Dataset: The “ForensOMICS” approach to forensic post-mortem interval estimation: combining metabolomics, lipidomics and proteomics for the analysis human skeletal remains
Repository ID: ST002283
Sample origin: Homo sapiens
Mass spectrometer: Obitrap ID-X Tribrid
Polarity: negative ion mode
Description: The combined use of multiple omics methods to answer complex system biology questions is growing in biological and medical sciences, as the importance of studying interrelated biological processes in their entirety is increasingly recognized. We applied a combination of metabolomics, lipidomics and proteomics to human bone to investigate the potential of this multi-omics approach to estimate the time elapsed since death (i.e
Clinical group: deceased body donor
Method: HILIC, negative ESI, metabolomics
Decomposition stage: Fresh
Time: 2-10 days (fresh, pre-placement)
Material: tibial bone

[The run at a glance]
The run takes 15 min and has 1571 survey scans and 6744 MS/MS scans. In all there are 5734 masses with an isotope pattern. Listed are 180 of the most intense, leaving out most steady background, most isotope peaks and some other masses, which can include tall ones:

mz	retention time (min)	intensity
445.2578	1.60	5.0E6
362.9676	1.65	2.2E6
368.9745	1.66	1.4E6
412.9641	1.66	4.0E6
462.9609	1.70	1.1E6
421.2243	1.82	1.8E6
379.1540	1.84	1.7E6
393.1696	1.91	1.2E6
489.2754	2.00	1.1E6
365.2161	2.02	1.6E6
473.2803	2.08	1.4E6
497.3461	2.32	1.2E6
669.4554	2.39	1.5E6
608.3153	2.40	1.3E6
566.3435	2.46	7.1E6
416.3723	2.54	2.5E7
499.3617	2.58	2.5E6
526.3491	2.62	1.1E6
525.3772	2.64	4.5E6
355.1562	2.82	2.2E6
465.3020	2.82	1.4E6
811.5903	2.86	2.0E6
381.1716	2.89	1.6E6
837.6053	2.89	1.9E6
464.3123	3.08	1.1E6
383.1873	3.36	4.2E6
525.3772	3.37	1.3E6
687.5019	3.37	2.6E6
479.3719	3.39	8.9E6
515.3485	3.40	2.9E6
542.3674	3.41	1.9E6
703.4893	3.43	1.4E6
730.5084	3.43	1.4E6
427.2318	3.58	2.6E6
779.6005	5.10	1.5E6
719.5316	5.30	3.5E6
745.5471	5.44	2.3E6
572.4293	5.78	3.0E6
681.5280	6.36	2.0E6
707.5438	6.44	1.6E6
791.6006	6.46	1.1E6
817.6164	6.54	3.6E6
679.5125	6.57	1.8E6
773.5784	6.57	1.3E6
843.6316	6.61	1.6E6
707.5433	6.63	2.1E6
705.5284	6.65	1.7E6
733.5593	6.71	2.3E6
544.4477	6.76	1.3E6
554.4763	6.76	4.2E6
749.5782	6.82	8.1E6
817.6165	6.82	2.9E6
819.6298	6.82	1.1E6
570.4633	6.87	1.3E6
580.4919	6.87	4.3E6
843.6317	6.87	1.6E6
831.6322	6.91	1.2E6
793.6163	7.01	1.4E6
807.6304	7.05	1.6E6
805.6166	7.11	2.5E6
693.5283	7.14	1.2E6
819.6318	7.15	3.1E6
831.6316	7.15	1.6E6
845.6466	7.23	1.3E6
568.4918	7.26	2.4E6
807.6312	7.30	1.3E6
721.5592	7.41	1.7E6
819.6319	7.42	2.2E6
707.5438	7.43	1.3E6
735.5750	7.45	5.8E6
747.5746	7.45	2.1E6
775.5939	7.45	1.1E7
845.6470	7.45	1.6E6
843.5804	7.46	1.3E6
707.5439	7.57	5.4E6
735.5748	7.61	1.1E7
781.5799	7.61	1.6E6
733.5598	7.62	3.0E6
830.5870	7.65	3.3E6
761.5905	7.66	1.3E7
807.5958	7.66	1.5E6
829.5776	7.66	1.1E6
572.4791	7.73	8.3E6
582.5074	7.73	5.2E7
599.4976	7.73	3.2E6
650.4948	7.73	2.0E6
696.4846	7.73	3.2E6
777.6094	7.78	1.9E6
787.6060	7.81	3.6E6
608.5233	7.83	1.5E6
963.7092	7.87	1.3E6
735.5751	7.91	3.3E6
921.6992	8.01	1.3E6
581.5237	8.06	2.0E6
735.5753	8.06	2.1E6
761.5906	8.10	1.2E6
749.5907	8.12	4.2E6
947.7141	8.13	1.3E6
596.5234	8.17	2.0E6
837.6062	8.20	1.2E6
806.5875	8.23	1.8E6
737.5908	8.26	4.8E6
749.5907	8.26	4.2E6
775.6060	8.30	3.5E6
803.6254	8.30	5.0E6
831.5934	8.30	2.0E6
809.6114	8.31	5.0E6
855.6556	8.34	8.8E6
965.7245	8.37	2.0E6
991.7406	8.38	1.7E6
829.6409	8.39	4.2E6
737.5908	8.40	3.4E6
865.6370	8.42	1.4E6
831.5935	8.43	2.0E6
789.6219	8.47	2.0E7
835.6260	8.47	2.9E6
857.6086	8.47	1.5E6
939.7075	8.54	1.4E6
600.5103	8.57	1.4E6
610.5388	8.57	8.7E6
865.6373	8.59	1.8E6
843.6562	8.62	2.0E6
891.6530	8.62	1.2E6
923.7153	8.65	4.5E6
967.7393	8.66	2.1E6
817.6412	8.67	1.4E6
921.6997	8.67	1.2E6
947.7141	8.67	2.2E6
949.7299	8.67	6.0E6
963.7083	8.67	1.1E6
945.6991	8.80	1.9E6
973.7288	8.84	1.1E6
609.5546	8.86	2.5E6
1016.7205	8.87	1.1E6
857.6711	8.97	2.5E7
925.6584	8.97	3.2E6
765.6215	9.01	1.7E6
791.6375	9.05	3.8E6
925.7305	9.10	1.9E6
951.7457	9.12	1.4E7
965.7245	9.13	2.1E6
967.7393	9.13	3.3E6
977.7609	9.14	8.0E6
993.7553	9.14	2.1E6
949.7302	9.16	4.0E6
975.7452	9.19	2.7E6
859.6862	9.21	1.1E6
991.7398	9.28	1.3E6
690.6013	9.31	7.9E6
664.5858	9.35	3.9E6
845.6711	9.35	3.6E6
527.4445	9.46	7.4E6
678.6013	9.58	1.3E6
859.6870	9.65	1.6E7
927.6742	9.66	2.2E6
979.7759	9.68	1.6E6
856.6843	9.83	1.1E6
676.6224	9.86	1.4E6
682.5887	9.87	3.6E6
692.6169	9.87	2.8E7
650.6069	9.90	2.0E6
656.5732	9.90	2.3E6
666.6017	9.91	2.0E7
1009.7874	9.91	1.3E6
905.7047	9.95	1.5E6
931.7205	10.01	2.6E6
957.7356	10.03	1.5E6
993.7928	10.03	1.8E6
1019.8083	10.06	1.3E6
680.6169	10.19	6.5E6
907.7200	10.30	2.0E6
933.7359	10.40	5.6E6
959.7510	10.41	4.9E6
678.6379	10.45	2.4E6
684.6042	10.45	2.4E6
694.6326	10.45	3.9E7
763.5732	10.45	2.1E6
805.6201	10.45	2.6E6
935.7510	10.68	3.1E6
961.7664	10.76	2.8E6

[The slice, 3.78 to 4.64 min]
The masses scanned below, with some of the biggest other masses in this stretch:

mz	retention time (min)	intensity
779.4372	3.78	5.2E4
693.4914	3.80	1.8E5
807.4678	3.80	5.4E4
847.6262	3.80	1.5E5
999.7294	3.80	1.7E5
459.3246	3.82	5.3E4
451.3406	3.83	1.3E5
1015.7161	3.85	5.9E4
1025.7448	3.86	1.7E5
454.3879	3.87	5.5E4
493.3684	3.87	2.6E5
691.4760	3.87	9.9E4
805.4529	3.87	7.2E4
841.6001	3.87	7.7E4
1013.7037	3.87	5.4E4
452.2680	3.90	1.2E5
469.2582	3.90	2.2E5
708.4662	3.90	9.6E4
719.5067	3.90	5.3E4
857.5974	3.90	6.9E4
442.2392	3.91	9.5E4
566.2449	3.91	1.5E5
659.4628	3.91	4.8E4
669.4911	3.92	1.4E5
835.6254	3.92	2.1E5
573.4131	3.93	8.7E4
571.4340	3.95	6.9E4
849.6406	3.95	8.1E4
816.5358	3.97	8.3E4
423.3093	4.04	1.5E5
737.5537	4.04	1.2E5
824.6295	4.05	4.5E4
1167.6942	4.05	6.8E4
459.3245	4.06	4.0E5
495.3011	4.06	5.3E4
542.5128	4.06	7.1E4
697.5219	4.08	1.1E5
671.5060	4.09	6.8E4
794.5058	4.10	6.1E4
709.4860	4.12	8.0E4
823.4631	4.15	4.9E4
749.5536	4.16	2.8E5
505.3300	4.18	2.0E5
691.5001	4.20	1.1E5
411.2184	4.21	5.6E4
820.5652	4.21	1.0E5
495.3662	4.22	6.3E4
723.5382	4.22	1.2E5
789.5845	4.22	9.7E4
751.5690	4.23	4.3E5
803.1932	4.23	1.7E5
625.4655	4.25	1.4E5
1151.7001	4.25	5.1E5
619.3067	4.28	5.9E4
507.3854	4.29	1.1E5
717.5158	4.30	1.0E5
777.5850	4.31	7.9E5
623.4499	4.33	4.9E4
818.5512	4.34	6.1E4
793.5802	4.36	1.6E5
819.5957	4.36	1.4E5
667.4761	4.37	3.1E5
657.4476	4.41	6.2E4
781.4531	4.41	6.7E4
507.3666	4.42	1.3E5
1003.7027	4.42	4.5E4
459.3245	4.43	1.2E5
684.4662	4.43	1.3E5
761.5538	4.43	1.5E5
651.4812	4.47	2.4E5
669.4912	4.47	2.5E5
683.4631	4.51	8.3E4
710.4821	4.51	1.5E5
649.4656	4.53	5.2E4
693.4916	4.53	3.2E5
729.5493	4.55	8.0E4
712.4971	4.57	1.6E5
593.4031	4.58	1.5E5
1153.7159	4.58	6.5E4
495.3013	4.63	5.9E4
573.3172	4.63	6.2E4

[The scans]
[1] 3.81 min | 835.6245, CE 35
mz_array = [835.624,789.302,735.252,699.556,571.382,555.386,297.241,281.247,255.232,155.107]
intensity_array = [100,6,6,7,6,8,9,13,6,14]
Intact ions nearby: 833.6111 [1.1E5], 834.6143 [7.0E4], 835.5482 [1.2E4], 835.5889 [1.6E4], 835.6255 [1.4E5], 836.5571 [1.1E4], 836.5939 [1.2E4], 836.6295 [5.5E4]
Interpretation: Ion formula probably C49H87O10-.
Assigned peaks:
155.107: C9H15O2-
255.232: C16H31O2-
281.247: C18H33O2-
297.241: C18H33O3-
555.386: C31H55O8-
571.382: C31H55O9-
699.556: C44H75O6- (C5H12O4 lost)
835.624: precursor

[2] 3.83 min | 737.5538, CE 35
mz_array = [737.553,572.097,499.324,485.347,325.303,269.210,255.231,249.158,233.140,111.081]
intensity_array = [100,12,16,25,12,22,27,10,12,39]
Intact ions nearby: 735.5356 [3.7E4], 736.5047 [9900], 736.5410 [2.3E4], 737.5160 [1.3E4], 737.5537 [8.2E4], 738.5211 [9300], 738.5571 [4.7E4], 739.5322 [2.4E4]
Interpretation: Ion formula probably C43H77O9-.
Assigned peaks:
111.081: C7H11O-
233.140: C11H21O5-
255.231: C16H31O2-
269.210: C16H29O3-
485.347: C27H49O7-
499.324: C27H47O8-
737.553: precursor

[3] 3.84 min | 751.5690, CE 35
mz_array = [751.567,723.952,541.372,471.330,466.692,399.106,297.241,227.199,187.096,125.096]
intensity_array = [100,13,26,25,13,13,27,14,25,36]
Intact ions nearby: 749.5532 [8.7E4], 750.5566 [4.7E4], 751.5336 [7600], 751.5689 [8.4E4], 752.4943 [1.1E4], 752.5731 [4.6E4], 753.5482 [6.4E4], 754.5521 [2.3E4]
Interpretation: C44H79O9-; most likely C44H80O9 as [M-H]-. No structure assigned. This scan alone may not settle the call.
Assigned peaks:
125.096: C8H13O-
187.096: C9H15O4-
227.199: C14H27O2-
297.241: C18H33O3-
471.330: C26H47O7-
541.372: C30H53O8-
751.567: precursor

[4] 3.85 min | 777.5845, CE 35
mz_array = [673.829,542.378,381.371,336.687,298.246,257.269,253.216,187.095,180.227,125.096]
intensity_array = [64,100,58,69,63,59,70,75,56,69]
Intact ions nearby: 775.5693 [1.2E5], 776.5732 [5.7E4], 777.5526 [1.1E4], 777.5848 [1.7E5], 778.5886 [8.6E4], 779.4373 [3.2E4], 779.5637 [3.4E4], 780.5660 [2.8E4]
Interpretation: Ion formula probably C46H81O9-. This scan alone may not settle the call. Much of the strong signal is not assigned to this ion.

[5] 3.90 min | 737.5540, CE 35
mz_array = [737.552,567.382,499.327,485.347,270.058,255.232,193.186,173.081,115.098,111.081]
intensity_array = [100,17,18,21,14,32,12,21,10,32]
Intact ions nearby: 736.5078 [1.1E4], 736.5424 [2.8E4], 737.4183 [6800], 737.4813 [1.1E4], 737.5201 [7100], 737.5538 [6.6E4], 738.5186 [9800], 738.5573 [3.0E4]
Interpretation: Ion formula probably C43H77O9-.
Assigned peaks:
111.081: C7H11O-
173.081: C8H13O4-
255.232: C16H31O2-
485.347: C27H49O7-
499.327: C27H47O8-
737.552: precursor

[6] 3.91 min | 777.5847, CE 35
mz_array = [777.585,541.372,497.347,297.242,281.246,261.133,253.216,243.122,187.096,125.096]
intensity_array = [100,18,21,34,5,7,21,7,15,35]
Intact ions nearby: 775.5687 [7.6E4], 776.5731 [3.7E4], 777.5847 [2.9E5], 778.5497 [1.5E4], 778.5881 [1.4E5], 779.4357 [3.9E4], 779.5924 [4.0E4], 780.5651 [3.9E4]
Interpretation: Ion formula probably C46H81O9-.
Assigned peaks:
125.096: C8H13O-
187.096: C9H15O4-
243.122: C12H19O5-
253.216: C16H29O2-
261.133: C12H21O6-
281.246: C18H33O2-
297.242: C18H33O3-
497.347: C28H49O7-
541.372: C30H53O8-
777.585: precursor

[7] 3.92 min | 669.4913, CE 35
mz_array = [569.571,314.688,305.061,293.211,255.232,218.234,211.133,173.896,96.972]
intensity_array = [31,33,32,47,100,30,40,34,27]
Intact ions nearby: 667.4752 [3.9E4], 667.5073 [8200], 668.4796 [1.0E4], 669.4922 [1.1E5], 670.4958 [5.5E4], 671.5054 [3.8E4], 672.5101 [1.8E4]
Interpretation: Ion formula probably C38H69O9-.
Assigned peaks:
211.133: C12H19O3-
255.232: C16H31O2-
293.211: C18H29O3-

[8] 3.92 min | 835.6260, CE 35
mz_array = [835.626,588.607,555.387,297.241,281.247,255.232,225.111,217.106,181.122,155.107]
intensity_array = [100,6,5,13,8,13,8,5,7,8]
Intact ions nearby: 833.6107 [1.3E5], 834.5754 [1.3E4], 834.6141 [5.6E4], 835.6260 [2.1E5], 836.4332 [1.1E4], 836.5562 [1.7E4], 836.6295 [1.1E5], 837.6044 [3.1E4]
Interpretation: The ion is C49H87O10-. This scan alone may not settle the call.
Assigned peaks:
155.107: C9H15O2-
181.122: C11H17O2-
217.106: C10H17O5-
225.111: C12H17O4-
255.232: C16H31O2-
281.247: C18H33O2-
297.241: C18H33O3-
555.387: C31H55O8-
835.626: precursor

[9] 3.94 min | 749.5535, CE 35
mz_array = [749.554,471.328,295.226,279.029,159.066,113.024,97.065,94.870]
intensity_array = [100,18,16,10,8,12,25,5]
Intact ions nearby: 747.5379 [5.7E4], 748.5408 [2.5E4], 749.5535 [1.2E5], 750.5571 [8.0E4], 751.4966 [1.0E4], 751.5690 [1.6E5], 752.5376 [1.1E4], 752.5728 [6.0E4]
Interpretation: Ranked ion formulas (unconfirmed): C44H77O9- 0.43; C39H77N2O11- 0.09.

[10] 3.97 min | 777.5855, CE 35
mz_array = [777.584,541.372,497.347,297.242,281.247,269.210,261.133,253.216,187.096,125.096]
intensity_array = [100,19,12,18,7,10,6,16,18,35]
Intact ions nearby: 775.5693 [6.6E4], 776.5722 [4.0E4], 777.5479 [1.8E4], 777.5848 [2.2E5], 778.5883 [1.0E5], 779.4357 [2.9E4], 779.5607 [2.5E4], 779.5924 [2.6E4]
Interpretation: Ion formula probably C46H81O9-.
Assigned peaks:
125.096: C8H13O-
187.096: C9H15O4-
253.216: C16H29O2-
261.133: C12H21O6-
269.210: C16H29O3-
281.247: C18H33O2-
297.242: C18H33O3-
497.347: C28H49O7-
541.372: C30H53O8-
777.584: precursor

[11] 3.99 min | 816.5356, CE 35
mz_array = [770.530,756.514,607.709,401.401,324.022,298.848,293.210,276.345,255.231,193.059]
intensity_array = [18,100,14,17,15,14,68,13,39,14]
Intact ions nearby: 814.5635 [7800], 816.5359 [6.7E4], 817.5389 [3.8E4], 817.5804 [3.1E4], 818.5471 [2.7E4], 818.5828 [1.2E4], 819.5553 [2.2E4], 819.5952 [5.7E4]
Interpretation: The ion is C43H79NO11P-.
Assigned peaks:
255.231: C16H31O2-
293.210: C18H29O3-
756.514: C41H75NO9P- (C2H4O2 lost)
770.530: C42H77NO9P- (CH2O2 lost)

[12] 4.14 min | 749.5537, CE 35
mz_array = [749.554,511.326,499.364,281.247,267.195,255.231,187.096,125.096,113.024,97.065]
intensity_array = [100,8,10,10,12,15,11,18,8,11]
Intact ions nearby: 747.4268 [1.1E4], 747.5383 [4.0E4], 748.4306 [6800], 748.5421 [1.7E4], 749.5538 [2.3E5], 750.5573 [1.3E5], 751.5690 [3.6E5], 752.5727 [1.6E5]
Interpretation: Ion formula probably C44H77O9-.
Assigned peaks:
97.065: C6H9O-
113.024: C5H5O3-
125.096: C8H13O-
187.096: C9H15O4-
255.231: C16H31O2-
267.195: C16H27O3-
281.247: C18H33O2-
499.364: C28H51O7-
511.326: C28H47O8-
749.554: precursor

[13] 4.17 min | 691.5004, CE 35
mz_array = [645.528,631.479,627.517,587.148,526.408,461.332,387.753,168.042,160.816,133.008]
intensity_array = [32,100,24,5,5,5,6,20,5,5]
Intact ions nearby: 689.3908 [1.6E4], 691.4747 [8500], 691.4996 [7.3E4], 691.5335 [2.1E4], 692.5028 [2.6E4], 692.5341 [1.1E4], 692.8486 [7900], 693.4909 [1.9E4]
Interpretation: Level 3: SM 30:1;O2 | C35H71N2O6P | [M+HCOO]-. Sum composition; the individual chains are not resolved.
Assigned peaks:
168.042: C4H11NO4P-
631.479: C34H68N2O6P- (C2H4O2 lost)

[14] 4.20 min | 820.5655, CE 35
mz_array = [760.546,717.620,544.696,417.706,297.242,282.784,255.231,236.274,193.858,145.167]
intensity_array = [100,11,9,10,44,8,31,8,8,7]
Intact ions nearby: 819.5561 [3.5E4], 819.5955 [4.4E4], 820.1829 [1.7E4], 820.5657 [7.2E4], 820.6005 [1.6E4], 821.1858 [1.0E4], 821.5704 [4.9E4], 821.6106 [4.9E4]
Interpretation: Tentatively the lipid PC 34:1;O (C42H82NO9P, [M+HCOO]-).
Assigned peaks:
255.231: C16H31O2-
297.242: C18H33O3-
760.546: C41H79NO9P- (C2H4O2 lost)

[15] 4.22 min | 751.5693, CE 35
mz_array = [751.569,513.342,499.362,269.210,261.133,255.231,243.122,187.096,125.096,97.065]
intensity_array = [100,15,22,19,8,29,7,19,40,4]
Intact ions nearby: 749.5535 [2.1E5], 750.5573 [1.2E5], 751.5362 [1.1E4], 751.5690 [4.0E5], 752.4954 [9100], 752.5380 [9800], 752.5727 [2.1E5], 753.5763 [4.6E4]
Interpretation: C44H79O9-; most likely C44H80O9 as [M-H]-. No structure assigned.
Assigned peaks:
97.065: C6H9O-
125.096: C8H13O-
187.096: C9H15O4-
243.122: C12H19O5-
255.231: C16H31O2-
261.133: C12H21O6-
269.210: C16H29O3-
499.362: C28H51O7-
513.342: C28H49O8-
751.569: precursor

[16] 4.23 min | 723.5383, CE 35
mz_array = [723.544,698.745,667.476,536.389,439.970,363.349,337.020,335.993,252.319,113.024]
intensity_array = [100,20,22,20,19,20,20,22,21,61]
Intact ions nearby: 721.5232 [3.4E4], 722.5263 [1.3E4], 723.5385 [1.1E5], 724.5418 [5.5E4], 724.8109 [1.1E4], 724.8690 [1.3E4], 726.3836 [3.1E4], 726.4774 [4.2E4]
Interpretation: Ion formula probably C42H75O9-. This scan alone may not settle the call.

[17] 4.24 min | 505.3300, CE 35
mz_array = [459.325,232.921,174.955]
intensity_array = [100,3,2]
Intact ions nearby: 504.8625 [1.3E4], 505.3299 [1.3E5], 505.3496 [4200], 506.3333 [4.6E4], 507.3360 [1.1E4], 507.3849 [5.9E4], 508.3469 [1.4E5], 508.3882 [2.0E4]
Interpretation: Ion formula probably C33H45O4-. This scan alone may not settle the call.
Assigned peaks:
459.325: C32H43O2- (CH2O2 lost)

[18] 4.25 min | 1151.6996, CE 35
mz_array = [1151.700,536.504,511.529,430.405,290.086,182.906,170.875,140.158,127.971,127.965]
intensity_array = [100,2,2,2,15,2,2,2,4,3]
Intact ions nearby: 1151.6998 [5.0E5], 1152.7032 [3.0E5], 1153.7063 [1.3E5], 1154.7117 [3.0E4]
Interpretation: Ion formula probably C57H103N2O21-.
Ranked candidates for C57H104N2O21 [M-H]-:
GM3 d18:1/16:0, CCCCCCCCCCCCCC=CC(O)C(COC1OC(CO)C(OC2OC(CO)C(O)C(OC3(C(=O)O)CC(O)C(NC(C)=O)C(C(O)C(O)CO)O3)C2O)C(O)C1O)NC(=O)CCCCCCCCCCCCCCC: 43%
other: 57%
Assigned peaks:
290.086: C11H16NO8-
430.405: C29H52NO-
1151.700: precursor

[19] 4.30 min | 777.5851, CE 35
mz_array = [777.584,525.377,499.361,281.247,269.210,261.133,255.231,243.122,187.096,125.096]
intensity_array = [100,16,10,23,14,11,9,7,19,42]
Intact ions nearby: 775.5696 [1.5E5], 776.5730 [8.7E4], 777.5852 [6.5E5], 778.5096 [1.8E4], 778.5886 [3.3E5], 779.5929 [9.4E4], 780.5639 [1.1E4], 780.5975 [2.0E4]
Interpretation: The ion is C46H81O9-.
Assigned peaks:
125.096: C8H13O-
187.096: C9H15O4-
243.122: C12H19O5-
255.231: C16H31O2-
261.133: C12H21O6-
269.210: C16H29O3-
281.247: C18H33O2-
499.361: C28H51O7-
525.377: C30H53O7-
777.584: precursor

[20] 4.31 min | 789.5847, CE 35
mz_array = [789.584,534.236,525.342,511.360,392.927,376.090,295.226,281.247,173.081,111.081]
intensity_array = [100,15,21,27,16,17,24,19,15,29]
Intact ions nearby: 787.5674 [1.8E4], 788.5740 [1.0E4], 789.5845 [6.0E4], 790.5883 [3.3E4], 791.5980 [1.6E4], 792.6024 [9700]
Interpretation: C47H81O9-; most likely C47H82O9 as [M-H]-. No structure assigned.
Assigned peaks:
111.081: C7H11O-
173.081: C8H13O4-
281.247: C18H33O2-
295.226: C18H31O3-
511.360: C29H51O7-
525.342: C29H49O8-
789.584: precursor

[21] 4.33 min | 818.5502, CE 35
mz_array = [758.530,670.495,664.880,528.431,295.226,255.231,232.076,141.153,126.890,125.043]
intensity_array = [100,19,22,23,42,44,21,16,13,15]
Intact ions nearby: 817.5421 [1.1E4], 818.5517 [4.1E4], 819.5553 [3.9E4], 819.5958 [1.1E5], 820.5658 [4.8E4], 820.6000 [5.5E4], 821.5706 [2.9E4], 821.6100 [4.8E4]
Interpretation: C43H81NO11P-; most likely C41H78NO9P as [M+CH3COO]-. No structure assigned.
Assigned peaks:
232.076: C16H10NO-
255.231: C16H31O2-
295.226: C18H31O3-
758.530: C41H77NO9P- (C2H4O2 lost)

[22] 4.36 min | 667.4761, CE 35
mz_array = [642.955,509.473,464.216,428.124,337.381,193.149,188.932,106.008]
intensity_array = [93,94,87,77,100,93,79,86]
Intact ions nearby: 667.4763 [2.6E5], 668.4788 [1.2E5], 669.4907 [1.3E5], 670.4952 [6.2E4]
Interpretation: Ion formula probably C38H67O9-. This ion alone may not settle the call. Much of the strong signal is not assigned to this ion.

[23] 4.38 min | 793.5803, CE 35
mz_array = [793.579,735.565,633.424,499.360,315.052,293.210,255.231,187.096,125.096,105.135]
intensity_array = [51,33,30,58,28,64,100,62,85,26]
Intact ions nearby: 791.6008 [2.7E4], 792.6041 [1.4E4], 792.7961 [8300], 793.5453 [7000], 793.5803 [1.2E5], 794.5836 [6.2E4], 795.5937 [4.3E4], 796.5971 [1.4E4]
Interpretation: C46H81O10-; most likely C46H82O10 as [M-H]-. No structure assigned. This scan alone may not settle the call.
Assigned peaks:
125.096: C8H13O-
187.096: C9H15O4-
255.231: C16H31O2-
293.210: C18H29O3-
499.360: C28H51O7-
793.579: precursor

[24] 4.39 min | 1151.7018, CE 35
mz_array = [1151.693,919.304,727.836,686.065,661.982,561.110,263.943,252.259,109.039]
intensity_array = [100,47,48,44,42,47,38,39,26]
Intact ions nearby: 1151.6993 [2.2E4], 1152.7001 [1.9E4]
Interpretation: Ion formula probably C57H103N2O21-. This scan alone may not settle the call. Much of the strong signal is not assigned to this ion.

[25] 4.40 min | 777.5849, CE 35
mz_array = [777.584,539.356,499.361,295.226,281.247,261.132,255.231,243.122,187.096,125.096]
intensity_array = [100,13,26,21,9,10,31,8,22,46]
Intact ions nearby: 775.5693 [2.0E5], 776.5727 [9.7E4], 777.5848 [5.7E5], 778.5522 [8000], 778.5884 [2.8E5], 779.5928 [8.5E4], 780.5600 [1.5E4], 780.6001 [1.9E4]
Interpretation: Ion formula probably C46H81O9-.
Assigned peaks:
125.096: C8H13O-
187.096: C9H15O4-
243.122: C12H19O5-
255.231: C16H31O2-
261.132: C12H21O6-
281.247: C18H33O2-
295.226: C18H31O3-
499.361: C28H51O7-
539.356: C30H51O8-
777.584: precursor

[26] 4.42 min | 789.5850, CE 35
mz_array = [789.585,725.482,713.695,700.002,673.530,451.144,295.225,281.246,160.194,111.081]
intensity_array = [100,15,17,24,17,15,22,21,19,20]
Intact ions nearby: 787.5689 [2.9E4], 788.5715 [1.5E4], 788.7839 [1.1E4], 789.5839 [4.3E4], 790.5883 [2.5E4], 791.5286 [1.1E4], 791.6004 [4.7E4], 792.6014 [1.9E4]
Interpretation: Ion formula probably C47H81O9-. This scan alone may not settle the call. Much of the strong signal is not assigned to this ion.

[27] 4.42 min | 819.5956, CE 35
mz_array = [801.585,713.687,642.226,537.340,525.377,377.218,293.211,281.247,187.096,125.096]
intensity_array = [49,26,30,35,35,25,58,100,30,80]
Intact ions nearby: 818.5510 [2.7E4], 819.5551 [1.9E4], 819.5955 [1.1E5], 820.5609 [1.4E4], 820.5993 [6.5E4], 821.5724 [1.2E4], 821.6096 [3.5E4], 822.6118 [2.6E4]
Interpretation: Ion formula probably C48H83O10-.
Assigned peaks:
125.096: C8H13O-
187.096: C9H15O4-
281.247: C18H33O2-
293.211: C18H29O3-
377.218: C18H33O8-
525.377: C30H53O7-
537.340: C30H49O8-
801.585: C48H81O9- (H2O lost)

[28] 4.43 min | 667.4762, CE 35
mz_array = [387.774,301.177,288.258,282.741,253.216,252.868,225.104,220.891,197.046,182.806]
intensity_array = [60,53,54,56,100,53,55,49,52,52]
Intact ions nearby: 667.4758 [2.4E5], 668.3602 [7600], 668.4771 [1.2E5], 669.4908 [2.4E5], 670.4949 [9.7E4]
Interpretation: Ion formula probably C38H67O9-. This ion alone may not settle the call. Much of the strong signal is not assigned to this ion.

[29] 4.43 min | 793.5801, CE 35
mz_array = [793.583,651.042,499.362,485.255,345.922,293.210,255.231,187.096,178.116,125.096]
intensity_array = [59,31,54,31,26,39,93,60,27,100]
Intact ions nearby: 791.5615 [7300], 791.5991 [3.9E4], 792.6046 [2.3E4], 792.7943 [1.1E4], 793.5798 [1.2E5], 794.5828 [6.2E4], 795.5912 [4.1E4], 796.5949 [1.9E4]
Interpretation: C46H81O10-; most likely C46H82O10 as [M-H]-. No structure assigned. This scan alone may not settle the call.
Assigned peaks:
125.096: C8H13O-
187.096: C9H15O4-
255.231: C16H31O2-
293.210: C18H29O3-
499.362: C28H51O7-
793.583: precursor

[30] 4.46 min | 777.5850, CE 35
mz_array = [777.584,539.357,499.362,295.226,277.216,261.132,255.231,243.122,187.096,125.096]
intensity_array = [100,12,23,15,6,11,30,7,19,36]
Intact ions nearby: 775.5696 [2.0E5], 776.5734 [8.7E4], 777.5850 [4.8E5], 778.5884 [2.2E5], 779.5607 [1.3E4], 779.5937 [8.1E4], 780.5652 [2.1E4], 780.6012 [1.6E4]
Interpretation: Ion formula probably C46H81O9-.
Assigned peaks:
125.096: C8H13O-
187.096: C9H15O4-
243.122: C12H19O5-
255.231: C16H31O2-
261.132: C12H21O6-
277.216: C18H29O2-
295.226: C18H31O3-
499.362: C28H51O7-
539.357: C30H51O8-
777.584: precursor

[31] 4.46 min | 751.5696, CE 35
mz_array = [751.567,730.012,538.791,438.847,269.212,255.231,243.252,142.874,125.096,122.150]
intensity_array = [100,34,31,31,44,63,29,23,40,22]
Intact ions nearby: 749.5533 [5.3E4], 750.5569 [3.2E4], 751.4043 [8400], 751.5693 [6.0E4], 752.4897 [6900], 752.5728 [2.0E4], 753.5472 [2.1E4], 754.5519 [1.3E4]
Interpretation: The ion is C44H79O9-. This scan alone may not settle the call.

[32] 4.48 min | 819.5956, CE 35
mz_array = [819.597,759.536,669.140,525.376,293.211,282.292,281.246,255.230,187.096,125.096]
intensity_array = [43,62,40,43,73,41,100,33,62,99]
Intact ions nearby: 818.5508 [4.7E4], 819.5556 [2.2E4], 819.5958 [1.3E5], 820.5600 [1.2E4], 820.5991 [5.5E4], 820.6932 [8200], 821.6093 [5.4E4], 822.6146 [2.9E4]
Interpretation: Ion formula probably C48H83O10-.
Assigned peaks:
125.096: C8H13O-
187.096: C9H15O4-
255.230: C16H31O2-
281.246: C18H33O2-
293.211: C18H29O3-
525.376: C30H53O7-
759.536: C45H75O9- (C3H8O lost)
819.597: precursor

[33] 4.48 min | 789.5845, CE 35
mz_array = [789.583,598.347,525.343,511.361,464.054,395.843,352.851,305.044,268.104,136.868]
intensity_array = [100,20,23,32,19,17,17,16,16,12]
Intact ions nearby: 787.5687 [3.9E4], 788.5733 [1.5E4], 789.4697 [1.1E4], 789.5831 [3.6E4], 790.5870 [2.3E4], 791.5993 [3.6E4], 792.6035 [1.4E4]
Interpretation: Ion formula probably C47H81O9-. This scan alone may not settle the call.

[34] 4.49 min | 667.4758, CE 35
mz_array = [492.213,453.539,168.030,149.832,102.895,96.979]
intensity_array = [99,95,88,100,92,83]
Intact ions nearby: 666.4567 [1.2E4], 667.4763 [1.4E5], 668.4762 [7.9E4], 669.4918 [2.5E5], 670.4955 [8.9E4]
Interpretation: Ion formula probably C38H67O9-. This ion alone may not settle the call. Much of the strong signal is not assigned to this ion.

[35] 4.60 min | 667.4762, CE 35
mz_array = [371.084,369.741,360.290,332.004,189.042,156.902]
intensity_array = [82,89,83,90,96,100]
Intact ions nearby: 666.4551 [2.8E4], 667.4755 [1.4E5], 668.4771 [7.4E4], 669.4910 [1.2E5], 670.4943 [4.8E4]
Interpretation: Ion formula probably C38H67O9-. This ion alone may not settle the call. Much of the strong signal is not assigned to this ion.

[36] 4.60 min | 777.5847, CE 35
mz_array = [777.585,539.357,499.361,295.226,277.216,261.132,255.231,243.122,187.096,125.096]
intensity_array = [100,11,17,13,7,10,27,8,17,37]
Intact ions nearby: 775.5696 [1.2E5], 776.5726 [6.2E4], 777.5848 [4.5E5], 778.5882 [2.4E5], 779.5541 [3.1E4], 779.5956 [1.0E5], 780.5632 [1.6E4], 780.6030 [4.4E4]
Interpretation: Ion formula probably C46H81O9-.
Assigned peaks:
125.096: C8H13O-
187.096: C9H15O4-
243.122: C12H19O5-
255.231: C16H31O2-
261.132: C12H21O6-
277.216: C18H29O2-
295.226: C18H31O3-
499.361: C28H51O7-
539.357: C30H51O8-
777.585: precursor

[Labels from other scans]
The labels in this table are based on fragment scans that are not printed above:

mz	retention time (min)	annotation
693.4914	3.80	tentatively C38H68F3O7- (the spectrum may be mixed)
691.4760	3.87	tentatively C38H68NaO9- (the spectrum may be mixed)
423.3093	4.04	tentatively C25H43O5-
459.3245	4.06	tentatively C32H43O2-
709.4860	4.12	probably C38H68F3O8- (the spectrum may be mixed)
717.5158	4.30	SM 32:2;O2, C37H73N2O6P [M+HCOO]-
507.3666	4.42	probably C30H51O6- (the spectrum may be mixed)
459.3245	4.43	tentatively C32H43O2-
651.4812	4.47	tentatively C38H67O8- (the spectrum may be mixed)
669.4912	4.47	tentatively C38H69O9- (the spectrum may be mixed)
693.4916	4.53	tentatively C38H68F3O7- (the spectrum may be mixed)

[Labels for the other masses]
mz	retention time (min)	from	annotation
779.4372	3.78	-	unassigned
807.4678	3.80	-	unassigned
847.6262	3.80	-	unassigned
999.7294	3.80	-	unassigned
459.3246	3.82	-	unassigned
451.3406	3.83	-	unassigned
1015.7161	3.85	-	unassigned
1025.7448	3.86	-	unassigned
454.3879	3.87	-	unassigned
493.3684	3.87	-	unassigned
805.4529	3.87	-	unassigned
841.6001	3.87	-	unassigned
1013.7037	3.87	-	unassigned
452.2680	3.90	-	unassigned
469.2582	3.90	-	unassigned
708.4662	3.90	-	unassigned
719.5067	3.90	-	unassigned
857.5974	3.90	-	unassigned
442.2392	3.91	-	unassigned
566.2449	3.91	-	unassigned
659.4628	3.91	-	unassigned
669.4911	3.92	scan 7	tentatively C38H69O9-
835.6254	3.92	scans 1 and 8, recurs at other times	tentatively C49H87O10- (perhaps background, or a peak's tail)
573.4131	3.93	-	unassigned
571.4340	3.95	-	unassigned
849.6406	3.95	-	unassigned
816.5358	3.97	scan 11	C43H79NO11P-
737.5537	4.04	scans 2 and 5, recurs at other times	tentatively C43H77O9- (perhaps background, or a peak's tail)
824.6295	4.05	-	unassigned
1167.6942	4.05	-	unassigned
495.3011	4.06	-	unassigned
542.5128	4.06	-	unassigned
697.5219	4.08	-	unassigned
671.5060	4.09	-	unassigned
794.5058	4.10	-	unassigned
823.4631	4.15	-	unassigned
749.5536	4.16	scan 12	tentatively C44H77O9-
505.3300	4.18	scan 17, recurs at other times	tentatively C33H45O4- (perhaps background, or a peak's tail)
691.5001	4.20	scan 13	SM 30:1;O2, C35H71N2O6P [M+HCOO]-
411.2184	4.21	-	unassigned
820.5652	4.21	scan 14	tentatively PC 34:1;O, C42H82NO9P [M+HCOO]-
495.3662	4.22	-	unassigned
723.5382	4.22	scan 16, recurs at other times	tentatively C42H75O9- (perhaps background, or a peak's tail)
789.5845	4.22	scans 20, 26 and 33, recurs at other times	probably C47H82O9 [M-H]- (perhaps background, or a peak's tail)
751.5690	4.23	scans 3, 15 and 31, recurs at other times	probably C44H80O9 [M-H]- (perhaps background, or a peak's tail)
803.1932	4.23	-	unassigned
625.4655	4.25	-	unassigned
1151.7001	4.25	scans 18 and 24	tentatively C57H103N2O21-
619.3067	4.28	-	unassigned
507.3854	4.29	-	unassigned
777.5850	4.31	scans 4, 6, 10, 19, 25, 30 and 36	tentatively C46H81O9- (the spectrum may be mixed)
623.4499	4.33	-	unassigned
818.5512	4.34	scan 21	probably C41H78NO9P [M+CH3COO]-
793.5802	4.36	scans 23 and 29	probably C46H82O10 [M-H]-
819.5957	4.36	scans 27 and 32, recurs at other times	tentatively C48H83O10- (perhaps background, or a peak's tail)
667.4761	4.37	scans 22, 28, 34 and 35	tentatively C38H67O9- (the spectrum may be mixed), which with 657.4476 and 684.4662 fits [M+HCOO]- of C37H66O7
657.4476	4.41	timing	probably [M+Cl]- of the molecule that gives 667.4761 (tentatively C37H66O7)
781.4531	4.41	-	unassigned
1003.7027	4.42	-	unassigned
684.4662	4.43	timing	probably [M+NO3]- of the molecule that gives 667.4761 (tentatively C37H66O7)
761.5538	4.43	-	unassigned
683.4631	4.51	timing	probably [M+Cl]- of the molecule that gives 693.4916 (tentatively C37H67F3O5)
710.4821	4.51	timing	probably [M+NO3]- of the molecule that gives 693.4916 (tentatively C37H67F3O5)
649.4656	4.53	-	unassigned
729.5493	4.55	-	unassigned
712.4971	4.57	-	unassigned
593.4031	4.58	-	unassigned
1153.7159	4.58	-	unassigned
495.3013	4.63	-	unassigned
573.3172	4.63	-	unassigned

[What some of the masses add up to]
- At 4.37 min, 3 masses probably come from one molecule, C37H66O7: 667.4761 [M+HCOO]-, 657.4476 [M+Cl]- and 684.4662 [M+NO3]-.
- At 4.53 min, 3 masses probably come from one molecule, C37H67F3O5: 693.4916 [M+HCOO]-, 683.4631 [M+Cl]- and 710.4821 [M+NO3]-.